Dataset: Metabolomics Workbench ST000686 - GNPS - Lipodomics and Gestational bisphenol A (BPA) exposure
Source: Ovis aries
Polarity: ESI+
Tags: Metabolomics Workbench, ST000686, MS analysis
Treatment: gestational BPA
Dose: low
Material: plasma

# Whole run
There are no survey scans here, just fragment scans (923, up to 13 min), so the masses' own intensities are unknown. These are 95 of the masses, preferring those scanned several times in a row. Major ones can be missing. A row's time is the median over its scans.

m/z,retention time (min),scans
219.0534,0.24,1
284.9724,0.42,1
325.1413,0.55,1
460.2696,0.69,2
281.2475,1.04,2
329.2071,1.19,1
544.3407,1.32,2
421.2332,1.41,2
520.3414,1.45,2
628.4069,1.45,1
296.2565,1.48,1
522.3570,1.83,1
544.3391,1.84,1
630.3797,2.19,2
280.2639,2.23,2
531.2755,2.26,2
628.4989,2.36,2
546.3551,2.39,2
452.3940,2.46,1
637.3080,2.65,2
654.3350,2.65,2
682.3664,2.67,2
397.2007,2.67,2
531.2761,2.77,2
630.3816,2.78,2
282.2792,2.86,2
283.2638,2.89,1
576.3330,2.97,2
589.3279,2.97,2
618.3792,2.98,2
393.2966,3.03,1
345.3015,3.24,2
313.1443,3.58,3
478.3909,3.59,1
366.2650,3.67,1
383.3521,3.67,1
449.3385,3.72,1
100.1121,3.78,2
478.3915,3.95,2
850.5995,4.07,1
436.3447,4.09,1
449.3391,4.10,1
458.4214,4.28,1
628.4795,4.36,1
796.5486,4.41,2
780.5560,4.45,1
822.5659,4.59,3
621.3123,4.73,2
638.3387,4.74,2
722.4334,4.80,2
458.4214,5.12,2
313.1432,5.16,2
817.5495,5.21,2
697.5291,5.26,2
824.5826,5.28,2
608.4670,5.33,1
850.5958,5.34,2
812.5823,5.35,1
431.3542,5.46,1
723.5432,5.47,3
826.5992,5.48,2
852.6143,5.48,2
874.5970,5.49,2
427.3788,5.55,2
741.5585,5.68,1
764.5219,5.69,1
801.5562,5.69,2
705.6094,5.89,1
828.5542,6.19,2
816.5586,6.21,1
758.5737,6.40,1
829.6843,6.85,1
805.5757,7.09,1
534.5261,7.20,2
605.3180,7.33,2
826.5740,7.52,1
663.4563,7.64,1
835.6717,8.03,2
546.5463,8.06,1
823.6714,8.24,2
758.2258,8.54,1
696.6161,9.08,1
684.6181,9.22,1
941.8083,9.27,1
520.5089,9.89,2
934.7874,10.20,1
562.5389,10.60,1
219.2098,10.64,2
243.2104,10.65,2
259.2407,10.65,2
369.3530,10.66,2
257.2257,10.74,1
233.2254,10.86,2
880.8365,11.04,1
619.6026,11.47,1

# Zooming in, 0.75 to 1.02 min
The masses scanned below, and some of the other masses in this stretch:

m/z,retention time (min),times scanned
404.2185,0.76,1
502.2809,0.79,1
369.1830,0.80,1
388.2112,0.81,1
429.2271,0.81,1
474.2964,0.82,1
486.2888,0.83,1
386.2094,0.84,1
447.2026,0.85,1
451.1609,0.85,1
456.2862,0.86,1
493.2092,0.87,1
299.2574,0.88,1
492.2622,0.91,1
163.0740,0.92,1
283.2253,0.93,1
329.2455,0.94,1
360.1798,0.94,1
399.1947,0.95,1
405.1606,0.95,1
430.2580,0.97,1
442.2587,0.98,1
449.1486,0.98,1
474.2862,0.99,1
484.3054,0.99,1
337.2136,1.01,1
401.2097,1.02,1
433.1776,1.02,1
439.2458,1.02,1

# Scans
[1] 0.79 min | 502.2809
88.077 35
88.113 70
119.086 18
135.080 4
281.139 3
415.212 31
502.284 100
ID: By mass alone: 119.086 C9H11+, 88.113 C5H14N+, 88.077 C4H10NO+. Tentative formulas, best first: C28H40NO7+, score 0.36. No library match.

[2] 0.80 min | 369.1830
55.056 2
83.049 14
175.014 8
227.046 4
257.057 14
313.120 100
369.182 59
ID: Best ion formula, uncertain: C21H25N2O4+. (p = 0.73).
Peaks:
- 369.182 precursor
- 313.120 C17H17N2O4+ (loss of C4H8)
- 257.057 C13H9N2O4+ (loss of C8H16)
- 227.046 C12H7N2O3+ (loss of C9H18O)
- 83.049 C5H7O+

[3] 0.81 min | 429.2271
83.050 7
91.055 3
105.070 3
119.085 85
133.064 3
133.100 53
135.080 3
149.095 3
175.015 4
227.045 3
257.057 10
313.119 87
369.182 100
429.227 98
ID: Ion C25H33O6+, likely [M+H]+ of C25H32O6; structure open.

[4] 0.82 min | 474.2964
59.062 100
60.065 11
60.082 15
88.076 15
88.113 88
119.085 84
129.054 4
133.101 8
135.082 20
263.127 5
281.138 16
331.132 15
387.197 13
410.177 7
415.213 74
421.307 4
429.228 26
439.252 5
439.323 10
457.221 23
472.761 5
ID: By mass alone: 88.113 C5H14N+, 88.076 C4H10NO+. No formula scored well. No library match.

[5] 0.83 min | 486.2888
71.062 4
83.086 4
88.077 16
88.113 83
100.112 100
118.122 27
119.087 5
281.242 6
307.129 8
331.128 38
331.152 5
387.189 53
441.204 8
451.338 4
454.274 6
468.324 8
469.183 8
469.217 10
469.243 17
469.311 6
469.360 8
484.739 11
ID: By mass alone: 118.122 C6H16NO+, 100.112 C6H14N+, 88.113 C5H14N+, 88.077 C4H10NO+. No formula scored well. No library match.

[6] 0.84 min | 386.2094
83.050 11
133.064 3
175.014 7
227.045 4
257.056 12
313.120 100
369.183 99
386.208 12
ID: Best ion formula, uncertain: C19H33NO5P+. (p = 0.57).
Peaks:
- 386.208 precursor
- 369.183 C19H30O5P+ (loss of NH3)
- 313.120 C15H22O5P+ (loss of C4H11N)
- 257.056 C11H14O5P+ (loss of C8H19N)
- 175.014 C6H8O4P+
- 83.050 C5H7O+

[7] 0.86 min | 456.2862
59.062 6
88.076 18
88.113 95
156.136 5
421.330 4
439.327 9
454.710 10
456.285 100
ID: By mass alone: 88.113 C5H14N+, 88.076 C4H10NO+, 59.062 C2H7N2+. No formula scored well. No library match.

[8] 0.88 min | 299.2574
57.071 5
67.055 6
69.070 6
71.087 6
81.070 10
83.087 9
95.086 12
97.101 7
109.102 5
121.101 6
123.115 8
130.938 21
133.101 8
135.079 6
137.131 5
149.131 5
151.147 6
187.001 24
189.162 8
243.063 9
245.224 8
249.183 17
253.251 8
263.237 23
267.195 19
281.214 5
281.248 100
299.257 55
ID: Ion C18H35O3+, likely [M+H]+ of C18H34O3; structure open. (p = 0.95). Likely class: Fatty Acyls.
Possible structures for C18H34O3 [M+H]+ (probability):
- 0.16 10-Oxooctadecanoic acid, CCCCCCCCC(=O)CCCCCCCCC(=O)O
- 0.07 FA 18:1+1O, CCCCCCCCC1OC1CCCCCCCC(=O)O
- 0.04 9-Oxooctadecanoic acid, CCCCCCCCCC(=O)CCCCCCCC(=O)O
- 0.04 8-oxo-octadecanoic acid, CCCCCCCCCCC(=O)CCCCCCC(=O)O
- 0.69 something else
Peaks:
- 299.257 precursor
- 281.248 C18H33O2+ (loss of H2O)
- 263.237 C18H31O+ (loss of 2 H2O)
- 253.251 C17H33O+ (loss of CH2O2)
- 245.224 C18H29+ (loss of 3 H2O)
- 151.147 C11H19+ (loss of C7H16O3)
- 149.131 C11H17+
- 137.131 C10H17+ (loss of C8H18O3)
- 135.079 C9H11O+
- 133.101 C10H13+
- 121.101 C9H13+
- 109.102 C8H13+ (loss of C10H22O3)
- 97.101 C7H13+
- 95.086 C7H11+
- 83.087 C6H11+
- 81.070 C6H9+
- 69.070 C5H9+
- 67.055 C5H7+
- 57.071 C4H9+

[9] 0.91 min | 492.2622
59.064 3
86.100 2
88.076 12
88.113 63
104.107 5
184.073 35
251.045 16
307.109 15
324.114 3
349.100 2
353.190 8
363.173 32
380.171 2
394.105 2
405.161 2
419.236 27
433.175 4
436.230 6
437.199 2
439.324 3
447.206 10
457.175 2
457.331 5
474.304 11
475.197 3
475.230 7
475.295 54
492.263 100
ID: Neutral losses: NH3 to 475.230. By mass alone: 104.107 C5H14NO+, 88.113 C5H14N+, 88.076 C4H10NO+. No formula scored well. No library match.

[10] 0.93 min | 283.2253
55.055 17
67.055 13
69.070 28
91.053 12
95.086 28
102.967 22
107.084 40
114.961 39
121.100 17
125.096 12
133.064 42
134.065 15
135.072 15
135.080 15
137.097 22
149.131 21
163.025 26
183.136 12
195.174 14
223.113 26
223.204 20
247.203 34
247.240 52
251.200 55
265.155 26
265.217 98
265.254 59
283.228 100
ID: Best ion formula, uncertain: C17H31O3+. The call may need more than this one scan. (p = 0.52).
Peaks:
- 283.228 precursor
- 265.217 C17H29O2+ (loss of H2O)
- 251.200 C16H27O2+ (loss of CH4O)
- 223.204 C15H27O+ (loss of C2H4O2)
- 195.174 C13H23O+ (loss of C4H8O2)
- 183.136 C11H19O2+ (loss of C6H12O)
- 135.080 C9H11O+
- 133.064 C9H9O+
- 125.096 C8H13O+ (loss of C9H18O2)
- 121.100 C9H13+ (loss of C8H18O3)
- 107.084 C8H11+ (loss of C9H20O3)
- 95.086 C7H11+ (loss of C10H20O3)
- 91.053 C7H7+
- 69.070 C5H9+
- 67.055 C5H7+
- 55.055 C4H7+

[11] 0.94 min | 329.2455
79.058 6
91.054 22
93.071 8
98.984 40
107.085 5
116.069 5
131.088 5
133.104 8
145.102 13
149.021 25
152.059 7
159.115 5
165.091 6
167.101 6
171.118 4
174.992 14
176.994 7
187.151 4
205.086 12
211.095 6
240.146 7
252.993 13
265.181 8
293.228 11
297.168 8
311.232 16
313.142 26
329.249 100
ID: Neutral losses: H2O to 311.232. By mass alone: 93.071 C7H9+. No formula scored well. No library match.

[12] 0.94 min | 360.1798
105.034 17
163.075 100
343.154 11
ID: [M+NH4]+ of C20H22O5; a weak lead is Di(propylene glycol) dibenzoate, CC(COCC(C)OC(=O)c1ccccc1)OC(=O)c1ccccc1 or something close to it. (p = 0.58).
Possible structures for C20H22O5 [M+NH4]+ (probability):
- 0.40 Di(propylene glycol) dibenzoate, CC(COCC(C)OC(=O)c1ccccc1)OC(=O)c1ccccc1
- 0.08 3-(3-benzoyloxypropoxy)propyl benzoate, O=C(OCCCOCCCOC(=O)c1ccccc1)c1ccccc1
- 0.04 2-(2-benzoyloxypropoxy)propyl benzoate, CC(COC(=O)c1ccccc1)OCC(C)OC(=O)c1ccccc1
- 0.03 2-(1-benzoyloxypropan-2-yloxy)propyl benzoate, CC(COC(=O)c1ccccc1)OC(C)COC(=O)c1ccccc1
- 0.45 something else
Peaks:
- 343.154 C20H23O5+ (loss of NH3)
- 163.075 C10H11O2+ (loss of C10H15NO3)
- 105.034 C7H5O+

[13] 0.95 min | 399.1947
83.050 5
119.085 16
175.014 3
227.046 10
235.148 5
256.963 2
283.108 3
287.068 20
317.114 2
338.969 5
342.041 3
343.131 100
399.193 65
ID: Neutral losses: C4H8 to 343.131. Tentative formulas, best first: C20H32O6P+, score 0.24; C22H27N2O5+, score 0.13. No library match.

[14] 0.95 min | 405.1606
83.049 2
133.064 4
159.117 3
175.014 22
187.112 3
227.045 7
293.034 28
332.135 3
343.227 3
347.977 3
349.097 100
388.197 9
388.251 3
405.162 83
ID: Neutral losses: C4H8 to 349.097. Tentative formulas, best first: C19H25N4O4S+, score 0.14. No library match.

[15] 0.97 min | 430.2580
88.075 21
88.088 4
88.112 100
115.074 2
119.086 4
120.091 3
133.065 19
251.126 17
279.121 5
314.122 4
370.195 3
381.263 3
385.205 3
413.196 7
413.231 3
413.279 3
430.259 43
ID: By mass alone: 88.112 C5H14N+, 88.075 C4H10NO+. Tentative formulas, best first: C20H36N3O7+, score 0.16; C25H36NO5+, score 0.11. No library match.

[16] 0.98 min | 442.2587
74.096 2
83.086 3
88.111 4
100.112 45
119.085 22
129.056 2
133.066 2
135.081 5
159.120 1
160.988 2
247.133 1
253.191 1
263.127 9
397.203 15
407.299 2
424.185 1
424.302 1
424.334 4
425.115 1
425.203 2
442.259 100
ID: By mass alone: 100.112 C6H14N+, 88.111 C5H14N+, 83.086 C6H11+. Tentative formulas, best first: C26H36NO5+, score 0.26. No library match.

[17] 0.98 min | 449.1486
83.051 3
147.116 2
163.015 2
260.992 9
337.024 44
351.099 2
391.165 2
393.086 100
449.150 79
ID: Neutral losses: C4H8 to 393.086. Tentative formulas, best first: C21H26N2O7P+, score 0.13. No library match.

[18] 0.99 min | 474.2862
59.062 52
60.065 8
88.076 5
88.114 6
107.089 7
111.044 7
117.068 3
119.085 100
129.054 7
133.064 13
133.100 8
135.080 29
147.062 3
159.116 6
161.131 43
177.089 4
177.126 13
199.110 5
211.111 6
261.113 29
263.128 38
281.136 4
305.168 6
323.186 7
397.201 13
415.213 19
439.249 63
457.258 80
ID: Best ion formula, uncertain: C27H40NO6+. (p = 0.61).
Peaks:
- 457.258 C27H37O6+ (loss of NH3)
- 439.249 C27H35O5+ (loss of H2O + NH3)
- 415.213 C24H31O6+ (loss of C3H9N)
- 397.201 C24H29O5+
- 323.186 C18H27O5+ (loss of C9H13NO)
- 281.136 C15H21O5+ (loss of C12H19NO)
- 263.128 C15H19O4+
- 261.113 C15H17O4+
- 211.111 C15H15O+
- 177.126 C12H17O+
- 161.131 C12H17+
- 159.116 C12H15+
- 135.080 C9H11O+
- 133.100 C10H13+
- 133.064 C9H9O+
- 129.054 C6H9O3+
- 119.085 C9H11+
- 111.044 C6H7O2+

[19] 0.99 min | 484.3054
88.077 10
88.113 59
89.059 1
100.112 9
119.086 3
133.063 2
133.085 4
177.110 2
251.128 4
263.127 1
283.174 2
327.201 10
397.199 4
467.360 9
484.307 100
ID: By mass alone: 100.112 C6H14N+, 88.113 C5H14N+. No formula scored well. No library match.

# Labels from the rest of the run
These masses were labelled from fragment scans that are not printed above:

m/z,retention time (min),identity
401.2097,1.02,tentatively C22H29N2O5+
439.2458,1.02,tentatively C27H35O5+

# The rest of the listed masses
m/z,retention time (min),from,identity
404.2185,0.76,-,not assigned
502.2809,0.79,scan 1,not assigned
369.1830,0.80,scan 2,tentatively C21H25N2O4+
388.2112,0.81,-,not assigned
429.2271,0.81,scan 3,probably C25H32O6 [M+H]+
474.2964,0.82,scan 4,not assigned
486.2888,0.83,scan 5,not assigned
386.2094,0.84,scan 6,tentatively C19H33NO5P+
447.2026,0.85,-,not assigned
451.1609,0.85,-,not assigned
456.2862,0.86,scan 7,not assigned
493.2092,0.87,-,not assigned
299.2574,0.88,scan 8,probably C18H34O3 [M+H]+
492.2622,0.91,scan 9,not assigned
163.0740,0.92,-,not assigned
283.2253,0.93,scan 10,tentatively C17H31O3+
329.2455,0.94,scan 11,not assigned
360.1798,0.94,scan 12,"tentatively Di(propylene glycol) dibenzoate or an isomer, C20H22O5 [M+NH4]+, usually a lab contaminant"
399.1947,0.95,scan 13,not assigned
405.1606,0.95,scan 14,not assigned
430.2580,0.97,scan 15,not assigned
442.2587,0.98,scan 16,not assigned
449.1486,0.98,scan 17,not assigned
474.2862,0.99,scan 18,tentatively C27H40NO6+
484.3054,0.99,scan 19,not assigned
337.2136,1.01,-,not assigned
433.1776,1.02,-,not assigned